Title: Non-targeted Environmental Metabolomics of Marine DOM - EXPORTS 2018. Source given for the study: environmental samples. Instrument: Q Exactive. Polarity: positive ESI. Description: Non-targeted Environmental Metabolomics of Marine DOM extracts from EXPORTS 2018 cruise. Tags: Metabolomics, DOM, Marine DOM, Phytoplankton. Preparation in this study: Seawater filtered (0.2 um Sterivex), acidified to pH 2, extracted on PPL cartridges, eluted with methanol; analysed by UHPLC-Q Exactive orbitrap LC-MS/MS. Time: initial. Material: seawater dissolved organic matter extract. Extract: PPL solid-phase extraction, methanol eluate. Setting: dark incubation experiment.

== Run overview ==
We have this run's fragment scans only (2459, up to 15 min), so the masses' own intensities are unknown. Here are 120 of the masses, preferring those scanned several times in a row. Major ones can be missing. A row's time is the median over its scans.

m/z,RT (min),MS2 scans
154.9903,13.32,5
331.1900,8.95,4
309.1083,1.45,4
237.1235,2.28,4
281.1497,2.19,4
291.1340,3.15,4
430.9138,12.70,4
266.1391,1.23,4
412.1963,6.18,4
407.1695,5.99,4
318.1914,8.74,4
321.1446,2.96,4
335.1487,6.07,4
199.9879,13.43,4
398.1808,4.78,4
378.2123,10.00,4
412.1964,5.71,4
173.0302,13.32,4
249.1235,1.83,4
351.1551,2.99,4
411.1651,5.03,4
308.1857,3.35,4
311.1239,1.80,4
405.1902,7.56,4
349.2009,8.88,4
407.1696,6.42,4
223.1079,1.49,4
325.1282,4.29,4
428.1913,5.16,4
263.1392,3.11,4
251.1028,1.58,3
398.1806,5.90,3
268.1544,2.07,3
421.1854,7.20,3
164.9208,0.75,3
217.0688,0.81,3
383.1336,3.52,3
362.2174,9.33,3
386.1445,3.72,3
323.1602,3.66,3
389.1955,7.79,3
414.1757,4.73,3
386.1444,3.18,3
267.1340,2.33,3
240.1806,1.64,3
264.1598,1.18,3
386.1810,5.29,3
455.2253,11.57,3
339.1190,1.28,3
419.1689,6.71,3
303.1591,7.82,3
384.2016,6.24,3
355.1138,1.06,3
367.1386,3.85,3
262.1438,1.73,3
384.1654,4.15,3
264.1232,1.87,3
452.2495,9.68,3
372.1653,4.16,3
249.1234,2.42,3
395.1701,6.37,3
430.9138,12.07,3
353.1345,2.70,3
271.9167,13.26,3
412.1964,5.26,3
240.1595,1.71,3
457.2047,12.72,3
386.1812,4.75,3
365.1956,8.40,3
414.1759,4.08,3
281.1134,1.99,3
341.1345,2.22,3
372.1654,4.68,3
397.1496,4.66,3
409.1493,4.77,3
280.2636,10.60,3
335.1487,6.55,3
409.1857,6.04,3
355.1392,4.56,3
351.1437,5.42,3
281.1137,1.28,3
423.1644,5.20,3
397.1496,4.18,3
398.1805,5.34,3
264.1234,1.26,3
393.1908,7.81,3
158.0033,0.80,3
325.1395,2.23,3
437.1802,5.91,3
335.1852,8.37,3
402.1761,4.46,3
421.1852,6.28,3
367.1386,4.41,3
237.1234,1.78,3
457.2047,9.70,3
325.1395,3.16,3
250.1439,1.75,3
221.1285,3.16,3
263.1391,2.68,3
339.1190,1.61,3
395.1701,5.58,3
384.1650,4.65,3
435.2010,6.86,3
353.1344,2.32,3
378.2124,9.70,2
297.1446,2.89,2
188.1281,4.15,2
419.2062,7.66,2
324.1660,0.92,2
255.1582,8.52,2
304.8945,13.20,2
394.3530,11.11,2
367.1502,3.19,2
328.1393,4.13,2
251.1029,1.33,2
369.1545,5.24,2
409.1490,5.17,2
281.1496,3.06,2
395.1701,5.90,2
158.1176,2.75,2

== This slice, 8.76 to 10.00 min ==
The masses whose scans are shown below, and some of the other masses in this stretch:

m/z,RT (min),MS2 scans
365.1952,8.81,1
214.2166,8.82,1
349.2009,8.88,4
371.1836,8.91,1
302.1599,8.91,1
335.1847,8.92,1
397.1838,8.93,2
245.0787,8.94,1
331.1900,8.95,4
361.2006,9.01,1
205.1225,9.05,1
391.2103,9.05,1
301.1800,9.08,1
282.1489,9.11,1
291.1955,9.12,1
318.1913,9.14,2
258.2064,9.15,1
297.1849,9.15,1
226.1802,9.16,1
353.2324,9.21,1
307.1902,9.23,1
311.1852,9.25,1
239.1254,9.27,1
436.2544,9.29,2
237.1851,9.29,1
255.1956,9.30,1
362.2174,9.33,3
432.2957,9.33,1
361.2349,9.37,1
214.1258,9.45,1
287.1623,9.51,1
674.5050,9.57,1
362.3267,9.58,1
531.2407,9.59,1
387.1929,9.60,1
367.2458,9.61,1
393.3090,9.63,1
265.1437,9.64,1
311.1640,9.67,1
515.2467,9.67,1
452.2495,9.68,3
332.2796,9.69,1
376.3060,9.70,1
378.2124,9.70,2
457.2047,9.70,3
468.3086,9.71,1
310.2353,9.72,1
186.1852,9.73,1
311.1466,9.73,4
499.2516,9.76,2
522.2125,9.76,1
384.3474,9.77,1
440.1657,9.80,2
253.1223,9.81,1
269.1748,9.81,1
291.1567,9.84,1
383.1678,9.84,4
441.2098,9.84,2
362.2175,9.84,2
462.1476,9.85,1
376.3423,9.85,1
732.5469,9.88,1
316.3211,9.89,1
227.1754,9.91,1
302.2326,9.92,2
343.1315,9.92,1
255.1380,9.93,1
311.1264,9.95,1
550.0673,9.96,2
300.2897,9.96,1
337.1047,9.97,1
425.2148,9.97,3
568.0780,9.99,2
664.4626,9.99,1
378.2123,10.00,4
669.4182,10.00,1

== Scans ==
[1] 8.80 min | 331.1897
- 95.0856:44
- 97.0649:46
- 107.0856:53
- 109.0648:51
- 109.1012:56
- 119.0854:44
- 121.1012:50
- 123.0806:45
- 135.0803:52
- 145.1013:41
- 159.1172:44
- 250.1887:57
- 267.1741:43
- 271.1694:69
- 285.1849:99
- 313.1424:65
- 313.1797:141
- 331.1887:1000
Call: Tentative composition C20H27O4+.
Fragment ions:
m/z 95.0856 C7H11+
m/z 97.0649 C6H9O+
m/z 107.0856 C8H11+
m/z 109.0648 C7H9O+
m/z 109.1012 C8H13+
m/z 119.0854 C9H11+
m/z 121.1012 C9H13+
m/z 135.0803 C9H11O+
m/z 145.1013 C11H13+
m/z 159.1172 C12H15+
m/z 267.1741 C19H23O+
m/z 271.1694 C18H23O2+
m/z 285.1849 C19H25O2+
m/z 313.1797 C20H25O3+
m/z 331.1887 C20H27O4+ precursor

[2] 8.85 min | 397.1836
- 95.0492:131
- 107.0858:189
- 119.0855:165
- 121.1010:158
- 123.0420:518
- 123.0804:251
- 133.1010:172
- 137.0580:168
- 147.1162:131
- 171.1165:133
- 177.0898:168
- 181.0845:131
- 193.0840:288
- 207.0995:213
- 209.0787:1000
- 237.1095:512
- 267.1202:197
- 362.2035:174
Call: Ion C18H30NaO8+, likely [M+Na]+ of C18H30O8; structure open. A better scan would help confirm this.
Fragment ions:
m/z 95.0492 C6H7O+
m/z 107.0858 C8H11+
m/z 119.0855 C9H11+
m/z 121.1010 C9H13+
m/z 123.0420 C5H8NaO2+
m/z 133.1010 C10H13+
m/z 137.0580 C6H10NaO2+
m/z 147.1162 C11H15+
m/z 171.1165 C13H15+
m/z 181.0845 C8H14NaO3+
m/z 193.0840 C9H14NaO3+
m/z 207.0995 C10H16NaO3+
m/z 209.0787 C9H14NaO4+
m/z 237.1095 C11H18NaO4+
m/z 267.1202 C12H20NaO5+

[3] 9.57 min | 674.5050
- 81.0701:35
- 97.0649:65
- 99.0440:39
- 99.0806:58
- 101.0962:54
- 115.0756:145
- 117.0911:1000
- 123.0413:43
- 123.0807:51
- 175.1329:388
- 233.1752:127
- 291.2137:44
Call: [M+NH4]+ of C33H68O12, probably PPG (11), CC(O)COC(C)COC(C)COC(C)COC(C)COC(C)COC(C)COC(C)COC(C)COC(C)COC(C)CO. Class: Organooxygen compounds.
Fragment ions:
m/z 97.0649 C6H9O+
m/z 99.0806 C6H11O+
m/z 101.0962 C6H13O+
m/z 115.0756 C6H11O2+
m/z 117.0911 C6H13O2+
m/z 175.1329 C9H19O3+
m/z 233.1752 C12H25O4+
Candidates for C33H68O12 [M+NH4]+, with the chance of each:
PPG (11), CC(O)COC(C)COC(C)COC(C)COC(C)COC(C)COC(C)COC(C)COC(C)COC(C)COC(C)CO: 71%
not listed: 29%

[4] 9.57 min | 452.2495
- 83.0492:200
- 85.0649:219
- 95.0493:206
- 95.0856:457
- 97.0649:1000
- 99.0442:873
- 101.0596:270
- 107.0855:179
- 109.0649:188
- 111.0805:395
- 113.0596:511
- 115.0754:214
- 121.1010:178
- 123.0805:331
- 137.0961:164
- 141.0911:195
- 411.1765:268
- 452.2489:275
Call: Ion C20H38NO10+, likely [M+NH4]+ of C20H34O10; structure open.
Fragment ions:
m/z 83.0492 C5H7O+
m/z 85.0649 C5H9O+
m/z 95.0493 C6H7O+
m/z 95.0856 C7H11+
m/z 97.0649 C6H9O+
m/z 99.0442 C5H7O2+
m/z 101.0596 C5H9O2+
m/z 107.0855 C8H11+
m/z 109.0649 C7H9O+
m/z 111.0805 C7H11O+
m/z 113.0596 C6H9O2+
m/z 115.0754 C6H11O2+
m/z 121.1010 C9H13+
m/z 137.0961 C9H13O+
m/z 141.0911 C8H13O2+
m/z 452.2489 C20H38NO10+ precursor

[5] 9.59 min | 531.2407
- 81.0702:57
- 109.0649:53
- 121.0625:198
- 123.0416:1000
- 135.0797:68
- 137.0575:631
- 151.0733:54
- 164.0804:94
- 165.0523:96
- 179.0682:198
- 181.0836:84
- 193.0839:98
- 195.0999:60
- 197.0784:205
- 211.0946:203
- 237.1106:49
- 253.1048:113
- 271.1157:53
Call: By mass alone: 109.0649 C7H9O+, 81.0702 C6H9+.

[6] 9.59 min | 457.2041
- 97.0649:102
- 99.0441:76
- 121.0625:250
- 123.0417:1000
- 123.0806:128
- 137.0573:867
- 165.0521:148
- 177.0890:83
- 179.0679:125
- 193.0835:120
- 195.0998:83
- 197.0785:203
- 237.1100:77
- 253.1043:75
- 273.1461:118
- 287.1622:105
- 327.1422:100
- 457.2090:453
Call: Comes out with scan 4, and together they fit one molecule, C20H34O10, as [M+NH4]+ there and [M+Na]+ here. So this ion is probably C20H34NaO10+.
Fragment ions:
m/z 97.0649 C6H9O+
m/z 99.0441 C5H7O2+
m/z 121.0625 C6H10NaO+
m/z 123.0417 C5H8NaO2+
m/z 137.0573 C6H10NaO2+
m/z 165.0521 C7H10NaO3+
m/z 177.0890 C9H14NaO2+
m/z 179.0679 C8H12NaO3+
m/z 193.0835 C9H14NaO3+
m/z 195.0998 C9H16NaO3+
m/z 197.0785 C8H14NaO4+
m/z 237.1100 C11H18NaO4+
m/z 253.1043 C11H18NaO5+
m/z 273.1461 C15H22NaO3+
m/z 287.1622 C16H24NaO3+
m/z 327.1422 C14H24NaO7+
m/z 457.2090 C20H34NaO10+ precursor

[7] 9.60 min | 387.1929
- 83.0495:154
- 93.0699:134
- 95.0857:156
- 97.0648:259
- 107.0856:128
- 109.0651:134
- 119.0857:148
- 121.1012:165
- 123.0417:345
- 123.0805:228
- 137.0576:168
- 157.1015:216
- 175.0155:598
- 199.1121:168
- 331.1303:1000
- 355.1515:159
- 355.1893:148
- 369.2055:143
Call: Tentative composition C21H27N2O5+. A better scan would help confirm this.
Fragment ions:
m/z 83.0495 C5H7O+
m/z 93.0699 C7H9+
m/z 95.0857 C7H11+
m/z 97.0648 C6H9O+
m/z 107.0856 C8H11+
m/z 109.0651 C7H9O+
m/z 119.0857 C9H11+
m/z 121.1012 C9H13+
m/z 157.1015 C12H13+
m/z 199.1121 C14H15O+

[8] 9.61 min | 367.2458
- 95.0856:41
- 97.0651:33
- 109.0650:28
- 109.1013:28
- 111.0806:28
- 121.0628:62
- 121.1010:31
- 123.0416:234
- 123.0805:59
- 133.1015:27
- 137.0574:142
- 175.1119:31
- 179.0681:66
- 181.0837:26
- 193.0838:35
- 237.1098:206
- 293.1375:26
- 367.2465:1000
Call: Ion C19H36NaO5+, likely [M+Na]+ of C19H36O5; structure open.
Fragment ions:
m/z 95.0856 C7H11+
m/z 97.0651 C6H9O+
m/z 109.0650 C7H9O+
m/z 109.1013 C8H13+
m/z 111.0806 C7H11O+
m/z 121.0628 C6H10NaO+
m/z 121.1010 C9H13+
m/z 123.0416 C5H8NaO2+
m/z 133.1015 C10H13+
m/z 137.0574 C6H10NaO2+
m/z 175.1119 C12H15O+
m/z 179.0681 C8H12NaO3+
m/z 181.0837 C8H14NaO3+
m/z 193.0838 C9H14NaO3+
m/z 237.1098 C11H18NaO4+
m/z 367.2465 C19H36NaO5+ precursor

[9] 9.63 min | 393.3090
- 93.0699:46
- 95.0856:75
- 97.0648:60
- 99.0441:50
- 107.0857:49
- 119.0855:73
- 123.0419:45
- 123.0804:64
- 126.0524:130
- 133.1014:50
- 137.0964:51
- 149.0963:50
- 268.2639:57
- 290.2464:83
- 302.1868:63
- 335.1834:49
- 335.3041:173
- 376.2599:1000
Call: Composition C21H42N2NaO3+; not identified further. Another ion of the same compound would help confirm this. Much of the strong signal is not assigned to this ion.

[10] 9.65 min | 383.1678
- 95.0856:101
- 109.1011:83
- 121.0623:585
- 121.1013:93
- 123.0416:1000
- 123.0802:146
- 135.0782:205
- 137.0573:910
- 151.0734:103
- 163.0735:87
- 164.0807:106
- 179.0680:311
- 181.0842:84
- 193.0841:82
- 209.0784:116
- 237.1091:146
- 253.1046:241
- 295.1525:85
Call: Ranked ion formulas (unconfirmed): C17H28NaO8+ 0.33. Mass differences fit C6H10O4 to 237.1091. By mass alone: 121.1013 C9H13+, 109.1011 C8H13+, 95.0856 C7H11+.

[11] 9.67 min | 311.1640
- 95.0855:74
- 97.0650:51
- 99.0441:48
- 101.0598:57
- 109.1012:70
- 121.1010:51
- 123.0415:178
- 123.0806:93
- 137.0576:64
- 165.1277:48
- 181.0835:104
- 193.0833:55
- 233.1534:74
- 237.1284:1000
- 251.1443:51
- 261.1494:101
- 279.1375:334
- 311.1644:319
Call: Tentative composition C20H23O3+.
Fragment ions:
m/z 95.0855 C7H11+
m/z 97.0650 C6H9O+
m/z 99.0441 C5H7O2+
m/z 101.0598 C5H9O2+
m/z 109.1012 C8H13+
m/z 121.1010 C9H13+
m/z 165.1277 C11H17O+
m/z 237.1284 C17H17O+
m/z 261.1494 C16H21O3+
m/z 279.1375 C19H19O2+
m/z 311.1644 C20H23O3+ precursor

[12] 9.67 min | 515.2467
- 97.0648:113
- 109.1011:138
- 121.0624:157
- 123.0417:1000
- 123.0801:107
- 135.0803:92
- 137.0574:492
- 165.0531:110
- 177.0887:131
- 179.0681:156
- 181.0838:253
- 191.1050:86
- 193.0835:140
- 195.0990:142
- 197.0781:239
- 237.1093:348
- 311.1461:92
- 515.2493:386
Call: Ion C23H40NaO11+, likely [M+Na]+ of C23H40O11; structure open.
Fragment ions:
m/z 97.0648 C6H9O+
m/z 109.1011 C8H13+
m/z 121.0624 C6H10NaO+
m/z 123.0417 C5H8NaO2+
m/z 135.0803 C9H11O+
m/z 137.0574 C6H10NaO2+
m/z 165.0531 C7H10NaO3+
m/z 177.0887 C9H14NaO2+
m/z 179.0681 C8H12NaO3+
m/z 181.0838 C8H14NaO3+
m/z 191.1050 C10H16NaO2+
m/z 193.0835 C9H14NaO3+
m/z 195.0990 C9H16NaO3+
m/z 197.0781 C8H14NaO4+
m/z 237.1093 C11H18NaO4+
m/z 311.1461 C14H24NaO6+
m/z 515.2493 C23H40NaO11+ precursor

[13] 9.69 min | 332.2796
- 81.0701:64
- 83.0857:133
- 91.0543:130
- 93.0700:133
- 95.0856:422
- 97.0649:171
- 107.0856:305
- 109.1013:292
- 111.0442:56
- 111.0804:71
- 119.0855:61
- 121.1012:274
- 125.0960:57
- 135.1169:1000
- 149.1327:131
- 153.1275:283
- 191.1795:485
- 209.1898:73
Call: Ion C18H38NO4+, likely [M+NH4]+ of C18H34O4; structure open.
Fragment ions:
m/z 81.0701 C6H9+
m/z 83.0857 C6H11+
m/z 91.0543 C7H7+
m/z 93.0700 C7H9+
m/z 95.0856 C7H11+
m/z 97.0649 C6H9O+
m/z 107.0856 C8H11+
m/z 109.1013 C8H13+
m/z 111.0442 C6H7O2+
m/z 111.0804 C7H11O+
m/z 119.0855 C9H11+
m/z 121.1012 C9H13+
m/z 125.0960 C8H13O+
m/z 135.1169 C10H15+
m/z 149.1327 C11H17+
m/z 153.1275 C10H17O+
Candidates for C18H34O4 [M+NH4]+, with the chance of each:
CC(C)CC(C)(C#CC(C)(CC(C)C)OCCO)OCCO: 29%
not listed: 71%

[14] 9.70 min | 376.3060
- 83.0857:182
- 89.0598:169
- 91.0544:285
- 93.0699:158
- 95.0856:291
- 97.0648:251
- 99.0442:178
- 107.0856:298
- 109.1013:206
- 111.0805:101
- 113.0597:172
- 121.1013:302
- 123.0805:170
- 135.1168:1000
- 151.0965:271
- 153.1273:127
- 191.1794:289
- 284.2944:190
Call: Ion C20H42NO5+, likely [M+NH4]+ of C20H38O5; structure open.
Fragment ions:
m/z 83.0857 C6H11+
m/z 91.0544 C7H7+
m/z 93.0699 C7H9+
m/z 95.0856 C7H11+
m/z 97.0648 C6H9O+
m/z 99.0442 C5H7O2+
m/z 107.0856 C8H11+
m/z 109.1013 C8H13+
m/z 111.0805 C7H11O+
m/z 113.0597 C6H9O2+
m/z 121.1013 C9H13+
m/z 135.1168 C10H15+
m/z 151.0965 C6H15O4+
m/z 153.1273 C10H17O+
m/z 191.1794 C14H23+
m/z 284.2944 C18H38NO+

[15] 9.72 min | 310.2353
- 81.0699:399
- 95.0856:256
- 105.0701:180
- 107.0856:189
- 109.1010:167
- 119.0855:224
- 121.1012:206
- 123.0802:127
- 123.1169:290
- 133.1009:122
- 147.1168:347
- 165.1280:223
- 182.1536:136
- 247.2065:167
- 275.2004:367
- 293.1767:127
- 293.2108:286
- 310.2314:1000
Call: By mass alone: 109.1010 C8H13+, 107.0856 C8H11+, 105.0701 C8H9+, 95.0856 C7H11+, 81.0699 C6H9+.

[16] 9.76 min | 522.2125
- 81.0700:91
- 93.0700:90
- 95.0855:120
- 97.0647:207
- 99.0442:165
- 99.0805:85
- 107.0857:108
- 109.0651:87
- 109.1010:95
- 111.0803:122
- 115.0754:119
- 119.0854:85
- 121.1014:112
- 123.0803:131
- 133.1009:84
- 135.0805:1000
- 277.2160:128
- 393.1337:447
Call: Ranked ion formulas (unconfirmed): C29H32NO8+ 0.88. The first would be C29H31NO8 as [M+H]+. If C29H32NO8+: assigned ions: 393.1337 C23H21O6+, 135.0805 C9H11O+, 133.1009 C10H13+, 121.1014 C9H13+, 119.0854 C9H11+, 115.0754 C6H11O2+, 111.0803 C7H11O+, 109.1010 C8H13+, 109.0651 C7H9O+, 107.0857 C8H11+, 99.0805 C6H11O+, 99.0442 C5H7O2+, 97.0647 C6H9O+, 95.0855 C7H11+, 93.0700 C7H9+, 81.0700 C6H9+.

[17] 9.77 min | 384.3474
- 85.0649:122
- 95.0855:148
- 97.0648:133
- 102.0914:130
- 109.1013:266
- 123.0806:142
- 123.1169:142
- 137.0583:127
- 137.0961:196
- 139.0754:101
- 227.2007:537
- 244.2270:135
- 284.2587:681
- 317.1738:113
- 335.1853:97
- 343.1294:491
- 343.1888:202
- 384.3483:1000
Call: Tentative composition C23H46NO3+.
Fragment ions:
m/z 85.0649 C5H9O+
m/z 95.0855 C7H11+
m/z 97.0648 C6H9O+
m/z 102.0914 C5H12NO+
m/z 109.1013 C8H13+
m/z 123.1169 C9H15+
m/z 137.0961 C9H13O+
m/z 139.0754 C8H11O2+
m/z 227.2007 C14H27O2+
m/z 244.2270 C14H30NO2+
m/z 284.2587 C17H34NO2+
m/z 384.3483 C23H46NO3+ precursor

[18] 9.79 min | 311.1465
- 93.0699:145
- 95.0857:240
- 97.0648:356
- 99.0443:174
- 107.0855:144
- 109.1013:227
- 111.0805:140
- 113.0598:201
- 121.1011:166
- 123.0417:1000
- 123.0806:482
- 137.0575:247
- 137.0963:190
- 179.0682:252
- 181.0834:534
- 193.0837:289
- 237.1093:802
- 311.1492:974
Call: Ranked ion formulas (unconfirmed): C14H24NaO6+ 0.16. By mass alone: 137.0963 C9H13O+, 121.1011 C9H13+, 113.0598 C6H9O2+, 111.0805 C7H11O+, 109.1013 C8H13+, 107.0855 C8H11+, 99.0443 C5H7O2+, 97.0648 C6H9O+, 95.0857 C7H11+, 93.0699 C7H9+.

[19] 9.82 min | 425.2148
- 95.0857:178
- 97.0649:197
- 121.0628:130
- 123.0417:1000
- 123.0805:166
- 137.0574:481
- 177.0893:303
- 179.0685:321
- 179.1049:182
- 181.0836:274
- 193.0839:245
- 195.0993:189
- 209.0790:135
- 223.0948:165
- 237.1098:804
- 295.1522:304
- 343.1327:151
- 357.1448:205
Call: Ranked ion formulas (unconfirmed): C20H34NaO8+ 0.24. By mass alone: 97.0649 C6H9O+, 95.0857 C7H11+.

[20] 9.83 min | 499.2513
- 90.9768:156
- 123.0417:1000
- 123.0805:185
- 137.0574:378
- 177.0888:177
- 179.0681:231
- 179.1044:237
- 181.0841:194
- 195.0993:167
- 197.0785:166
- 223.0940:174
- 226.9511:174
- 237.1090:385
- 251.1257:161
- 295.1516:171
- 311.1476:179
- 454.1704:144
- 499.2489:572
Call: Tentative composition C23H40NaO10+.
Fragment ions:
m/z 123.0417 C5H8NaO2+
m/z 137.0574 C6H10NaO2+
m/z 177.0888 C9H14NaO2+
m/z 179.0681 C8H12NaO3+
m/z 179.1044 C9H16NaO2+
m/z 181.0841 C8H14NaO3+
m/z 195.0993 C9H16NaO3+
m/z 197.0785 C8H14NaO4+
m/z 223.0940 C10H16NaO4+
m/z 237.1090 C11H18NaO4+
m/z 251.1257 C12H20NaO4+
m/z 295.1516 C14H24NaO5+
m/z 499.2489 C23H40NaO10+ precursor

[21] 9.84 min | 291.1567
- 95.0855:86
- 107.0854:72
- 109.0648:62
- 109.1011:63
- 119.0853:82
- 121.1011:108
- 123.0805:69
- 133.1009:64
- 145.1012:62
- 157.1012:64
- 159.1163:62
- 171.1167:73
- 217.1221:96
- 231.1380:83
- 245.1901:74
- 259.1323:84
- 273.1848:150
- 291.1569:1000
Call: Tentative composition C15H24NaO4+. A better scan would help confirm this.
Fragment ions:
m/z 95.0855 C7H11+
m/z 107.0854 C8H11+
m/z 109.0648 C7H9O+
m/z 109.1011 C8H13+
m/z 119.0853 C9H11+
m/z 121.1011 C9H13+
m/z 133.1009 C10H13+
m/z 145.1012 C11H13+
m/z 157.1012 C12H13+
m/z 159.1163 C12H15+
m/z 171.1167 C13H15+
m/z 217.1221 C14H17O2+
m/z 231.1380 C15H19O2+
m/z 291.1569 C15H24NaO4+ precursor

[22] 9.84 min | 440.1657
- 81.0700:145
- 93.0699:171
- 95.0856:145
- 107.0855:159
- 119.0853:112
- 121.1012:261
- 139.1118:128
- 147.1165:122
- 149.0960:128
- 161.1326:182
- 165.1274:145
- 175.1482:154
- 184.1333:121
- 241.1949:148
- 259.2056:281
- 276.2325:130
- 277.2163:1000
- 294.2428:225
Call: Tentative composition C22H31ClNO4S+.
Fragment ions:
m/z 81.0700 C6H9+
m/z 93.0699 C7H9+
m/z 95.0856 C7H11+
m/z 107.0855 C8H11+
m/z 119.0853 C9H11+
m/z 121.1012 C9H13+
m/z 139.1118 C9H15O+
m/z 147.1165 C11H15+
m/z 149.0960 C10H13O+
m/z 161.1326 C12H17+
m/z 165.1274 C11H17O+
m/z 175.1482 C13H19+
m/z 184.1333 C10H18NO2+
m/z 241.1949 C18H25+
m/z 259.2056 C18H27O+
m/z 276.2325 C18H30NO+
m/z 277.2163 C18H29O2+
Candidates for C22H30ClNO4S [M+H]+, with the chance of each:
Cc1cc(Cl)ccc1S(=O)(=O)NCC1C2CCC(CC2)C1C=CCCCC(=O)O: 12%
not listed: 88%

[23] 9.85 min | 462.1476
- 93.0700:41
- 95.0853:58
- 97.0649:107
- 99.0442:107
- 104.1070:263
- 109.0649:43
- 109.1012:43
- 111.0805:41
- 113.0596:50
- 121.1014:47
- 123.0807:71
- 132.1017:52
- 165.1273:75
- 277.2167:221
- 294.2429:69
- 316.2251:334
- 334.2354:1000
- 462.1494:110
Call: By mass alone: 165.1273 C11H17O+, 132.1017 C6H14NO2+, 113.0596 C6H9O2+, 104.1070 C5H14NO+, 99.0442 C5H7O2+, 97.0649 C6H9O+, 95.0853 C7H11+. Often a marker: 104.1070 (choline); isomers are possible.

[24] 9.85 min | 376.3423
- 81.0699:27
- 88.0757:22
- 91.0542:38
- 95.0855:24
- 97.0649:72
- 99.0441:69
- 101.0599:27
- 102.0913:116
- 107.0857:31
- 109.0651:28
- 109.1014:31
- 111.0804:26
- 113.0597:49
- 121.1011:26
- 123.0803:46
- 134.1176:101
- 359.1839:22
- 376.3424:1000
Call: Tentative composition C21H46NO4+.
Fragment ions:
m/z 81.0699 C6H9+
m/z 88.0757 C4H10NO+
m/z 91.0542 C7H7+
m/z 95.0855 C7H11+
m/z 97.0649 C6H9O+
m/z 99.0441 C5H7O2+
m/z 101.0599 C5H9O2+
m/z 102.0913 C5H12NO+
m/z 107.0857 C8H11+
m/z 109.0651 C7H9O+
m/z 109.1014 C8H13+
m/z 111.0804 C7H11O+
m/z 113.0597 C6H9O2+
m/z 121.1011 C9H13+
m/z 134.1176 C6H16NO2+
m/z 376.3424 C21H46NO4+ precursor

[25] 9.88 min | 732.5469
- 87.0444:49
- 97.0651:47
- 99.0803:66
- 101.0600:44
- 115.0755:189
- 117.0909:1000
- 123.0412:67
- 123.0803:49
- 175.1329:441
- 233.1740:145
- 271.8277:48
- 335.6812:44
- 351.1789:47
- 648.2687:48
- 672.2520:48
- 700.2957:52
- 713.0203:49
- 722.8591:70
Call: [M+NH4]+ of C36H74O13, probably PPG (12), CC(O)COC(C)COC(C)COC(C)COC(C)COC(C)COC(C)COC(C)COC(C)COC(C)COC(C)COC(C)CO.
Fragment ions:
m/z 87.0444 C4H7O2+
m/z 97.0651 C6H9O+
m/z 99.0803 C6H11O+
m/z 101.0600 C5H9O2+
m/z 115.0755 C6H11O2+
m/z 117.0909 C6H13O2+
m/z 175.1329 C9H19O3+
m/z 233.1740 C12H25O4+
Candidates for C36H74O13 [M+NH4]+, with the chance of each:
PPG (12), CC(O)COC(C)COC(C)COC(C)COC(C)COC(C)COC(C)COC(C)COC(C)COC(C)COC(C)COC(C)CO: 86%
not listed: 14%

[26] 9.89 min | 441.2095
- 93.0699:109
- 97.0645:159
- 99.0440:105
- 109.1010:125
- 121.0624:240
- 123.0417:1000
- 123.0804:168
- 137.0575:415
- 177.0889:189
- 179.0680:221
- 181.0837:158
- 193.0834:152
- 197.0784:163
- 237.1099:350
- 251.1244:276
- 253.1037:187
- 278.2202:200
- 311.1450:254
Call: Ion C20H34NaO9+, likely [M+Na]+ of C20H34O9; structure open.
Fragment ions:
m/z 93.0699 C7H9+
m/z 97.0645 C6H9O+
m/z 99.0440 C5H7O2+
m/z 109.1010 C8H13+
m/z 121.0624 C6H10NaO+
m/z 123.0417 C5H8NaO2+
m/z 137.0575 C6H10NaO2+
m/z 177.0889 C9H14NaO2+
m/z 179.0680 C8H12NaO3+
m/z 181.0837 C8H14NaO3+
m/z 193.0834 C9H14NaO3+
m/z 197.0784 C8H14NaO4+
m/z 237.1099 C11H18NaO4+

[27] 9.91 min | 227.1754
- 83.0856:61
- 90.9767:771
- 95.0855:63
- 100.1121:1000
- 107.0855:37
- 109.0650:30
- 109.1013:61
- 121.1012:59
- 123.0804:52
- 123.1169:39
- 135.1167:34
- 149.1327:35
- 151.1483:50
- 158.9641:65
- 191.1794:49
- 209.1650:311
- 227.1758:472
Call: [M+H]+ of C12H22N2O2; best candidate, uncertain: 1,8-diazacyclotetradecane-2,7-dione, O=C1CCCCC(=O)NCCCCCCN1. A better scan would help confirm this.
Fragment ions:
m/z 83.0856 C6H11+
m/z 95.0855 C7H11+
m/z 100.1121 C6H14N+
m/z 109.1013 C8H13+
m/z 121.1012 C9H13+
m/z 151.1483 C11H19+
m/z 209.1650 C12H21N2O+
m/z 227.1758 C12H23N2O2+ precursor
Candidates for C12H22N2O2 [M+H]+, with the chance of each:
1,8-diazacyclotetradecane-2,7-dione, O=C1CCCCC(=O)NCCCCCCN1: 59%
not listed: 41%

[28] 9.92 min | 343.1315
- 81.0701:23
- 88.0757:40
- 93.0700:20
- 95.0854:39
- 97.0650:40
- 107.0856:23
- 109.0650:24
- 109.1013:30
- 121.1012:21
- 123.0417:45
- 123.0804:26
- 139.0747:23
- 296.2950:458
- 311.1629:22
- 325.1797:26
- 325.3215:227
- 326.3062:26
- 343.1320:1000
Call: By mass alone: 109.1013 C8H13+, 109.0650 C7H9O+, 107.0856 C8H11+, 97.0650 C6H9O+, 95.0854 C7H11+, 88.0757 C4H10NO+.

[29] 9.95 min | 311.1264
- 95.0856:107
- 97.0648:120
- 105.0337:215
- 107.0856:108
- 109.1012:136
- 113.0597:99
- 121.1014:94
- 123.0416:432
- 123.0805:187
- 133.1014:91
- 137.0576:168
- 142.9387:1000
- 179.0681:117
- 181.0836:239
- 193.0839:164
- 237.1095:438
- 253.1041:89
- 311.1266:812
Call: By mass alone: 133.1014 C10H13+, 121.1014 C9H13+, 113.0597 C6H9O2+, 109.1012 C8H13+, 107.0856 C8H11+, 97.0648 C6H9O+, 95.0856 C7H11+.

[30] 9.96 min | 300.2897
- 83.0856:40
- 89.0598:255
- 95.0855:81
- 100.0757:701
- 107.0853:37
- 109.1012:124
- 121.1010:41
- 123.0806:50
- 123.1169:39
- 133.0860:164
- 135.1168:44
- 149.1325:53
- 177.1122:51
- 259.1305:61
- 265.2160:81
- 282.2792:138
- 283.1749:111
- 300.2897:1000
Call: Ion C18H38NO2+, likely [M+H]+ of C18H37NO2; structure open.
Fragment ions:
m/z 83.0856 C6H11+
m/z 95.0855 C7H11+
m/z 100.0757 C5H10NO+
m/z 107.0853 C8H11+
m/z 109.1012 C8H13+
m/z 121.1010 C9H13+
m/z 123.1169 C9H15+
m/z 135.1168 C10H15+
m/z 149.1325 C11H17+
m/z 282.2792 C18H36NO+
m/z 300.2897 C18H38NO2+ precursor

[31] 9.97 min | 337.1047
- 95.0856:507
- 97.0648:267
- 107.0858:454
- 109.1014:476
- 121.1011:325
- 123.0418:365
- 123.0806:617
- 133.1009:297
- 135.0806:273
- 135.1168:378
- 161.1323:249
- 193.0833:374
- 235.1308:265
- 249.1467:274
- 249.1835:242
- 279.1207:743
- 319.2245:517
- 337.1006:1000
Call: Composition C18H18NaO5+; not identified further. Another ion of the same compound would help confirm this.
Fragment ions:
m/z 95.0856 C7H11+
m/z 97.0648 C6H9O+
m/z 107.0858 C8H11+
m/z 109.1014 C8H13+
m/z 121.1011 C9H13+
m/z 123.0418 C5H8NaO2+
m/z 133.1009 C10H13+
m/z 135.0806 C9H11O+
m/z 135.1168 C10H15+

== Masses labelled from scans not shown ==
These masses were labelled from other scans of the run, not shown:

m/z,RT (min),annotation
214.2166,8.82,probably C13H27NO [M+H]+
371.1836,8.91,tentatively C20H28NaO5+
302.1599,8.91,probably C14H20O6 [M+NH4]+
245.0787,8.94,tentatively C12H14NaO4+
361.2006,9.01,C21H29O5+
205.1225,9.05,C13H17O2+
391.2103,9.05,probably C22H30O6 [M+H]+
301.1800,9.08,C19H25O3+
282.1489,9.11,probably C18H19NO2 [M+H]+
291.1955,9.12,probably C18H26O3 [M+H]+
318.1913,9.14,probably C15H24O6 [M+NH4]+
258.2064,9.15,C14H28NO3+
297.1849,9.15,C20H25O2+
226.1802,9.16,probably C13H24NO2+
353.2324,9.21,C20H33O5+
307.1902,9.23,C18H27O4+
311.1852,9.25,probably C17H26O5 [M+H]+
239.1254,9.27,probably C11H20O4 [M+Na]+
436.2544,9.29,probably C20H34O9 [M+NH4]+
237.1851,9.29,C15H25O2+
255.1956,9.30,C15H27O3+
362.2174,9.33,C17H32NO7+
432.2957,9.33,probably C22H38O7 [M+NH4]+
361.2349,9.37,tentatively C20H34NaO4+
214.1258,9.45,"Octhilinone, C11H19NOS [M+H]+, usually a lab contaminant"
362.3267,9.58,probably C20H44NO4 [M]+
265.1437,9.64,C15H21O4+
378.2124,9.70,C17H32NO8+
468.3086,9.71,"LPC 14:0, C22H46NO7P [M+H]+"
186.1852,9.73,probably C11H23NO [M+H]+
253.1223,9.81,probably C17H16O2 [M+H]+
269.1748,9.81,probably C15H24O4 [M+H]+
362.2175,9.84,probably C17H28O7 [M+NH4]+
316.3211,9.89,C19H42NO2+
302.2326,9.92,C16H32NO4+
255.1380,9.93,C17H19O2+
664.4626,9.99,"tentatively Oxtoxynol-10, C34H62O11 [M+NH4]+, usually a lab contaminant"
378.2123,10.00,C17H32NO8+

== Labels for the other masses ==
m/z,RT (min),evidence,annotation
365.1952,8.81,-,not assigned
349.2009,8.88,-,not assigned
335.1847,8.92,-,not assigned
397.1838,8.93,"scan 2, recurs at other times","probably C18H30O8 [M+Na]+ (perhaps background, or a peak's tail)"
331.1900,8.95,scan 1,tentatively C20H27O4+
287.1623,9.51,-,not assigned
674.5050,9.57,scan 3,"likely PPG (11), C33H68O12 [M+NH4]+, usually a lab contaminant"
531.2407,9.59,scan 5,not assigned
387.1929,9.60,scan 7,tentatively C21H27N2O5+
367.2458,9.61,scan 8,probably C19H36O5 [M+Na]+
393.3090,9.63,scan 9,probably C21H42N2NaO3+ (the spectrum may be mixed)
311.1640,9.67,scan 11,tentatively C20H23O3+
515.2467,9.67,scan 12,probably C23H40O11 [M+Na]+
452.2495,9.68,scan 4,probably C20H34O10 [M+NH4]+
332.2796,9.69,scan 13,probably C18H34O4 [M+NH4]+
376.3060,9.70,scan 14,probably C20H38O5 [M+NH4]+
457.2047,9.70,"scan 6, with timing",probably [M+Na]+ of the molecule that gives 452.2495 (C20H34O10)
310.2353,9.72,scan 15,not assigned
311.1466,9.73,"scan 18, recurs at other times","not assigned (perhaps background, or a peak's tail)"
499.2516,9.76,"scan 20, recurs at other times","tentatively C23H40NaO10+ (perhaps background, or a peak's tail)"
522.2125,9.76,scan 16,not assigned
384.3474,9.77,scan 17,tentatively C23H46NO3+
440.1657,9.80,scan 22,tentatively C22H31ClNO4S+
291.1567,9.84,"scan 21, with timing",probably [M+Na]+ of the molecule that gives 269.1748 (C15H24O4)
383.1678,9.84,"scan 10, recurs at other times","not assigned (perhaps background, or a peak's tail)"
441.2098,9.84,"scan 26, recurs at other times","probably C20H34O9 [M+Na]+ (perhaps background, or a peak's tail)"
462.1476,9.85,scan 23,not assigned
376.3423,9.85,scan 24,tentatively C21H46NO4+
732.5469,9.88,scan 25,"likely PPG (12), C36H74O13 [M+NH4]+, usually a lab contaminant"
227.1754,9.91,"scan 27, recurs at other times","tentatively 1,8-diazacyclotetradecane-2,7-dione, C12H22N2O2 [M+H]+, usually a lab contaminant (perhaps background, or a peak's tail)"
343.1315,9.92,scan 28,not assigned
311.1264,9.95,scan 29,not assigned
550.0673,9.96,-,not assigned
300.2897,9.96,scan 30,probably C18H37NO2 [M+H]+
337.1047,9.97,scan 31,probably C18H18NaO5+
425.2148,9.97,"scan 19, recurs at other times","not assigned (perhaps background, or a peak's tail)"
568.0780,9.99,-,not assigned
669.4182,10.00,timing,"probably [M+Na]+ of the molecule that gives 664.4626 (tentatively Oxtoxynol-10), usually a lab contaminant"

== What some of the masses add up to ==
- At 9.68 min, 2 masses probably come from one molecule, C20H34O10: 452.2495 [M+NH4]+ and 457.2047 [M+Na]+.
- At 9.81 min, 2 masses probably come from one molecule, C15H24O4: 269.1748 [M+H]+ and 291.1567 [M+Na]+.
- At 9.99 min, 2 masses probably come from one molecule, tentatively Oxtoxynol-10 (C34H62O11), usually a lab contaminant: 664.4626 [M+NH4]+ and 669.4182 [M+Na]+.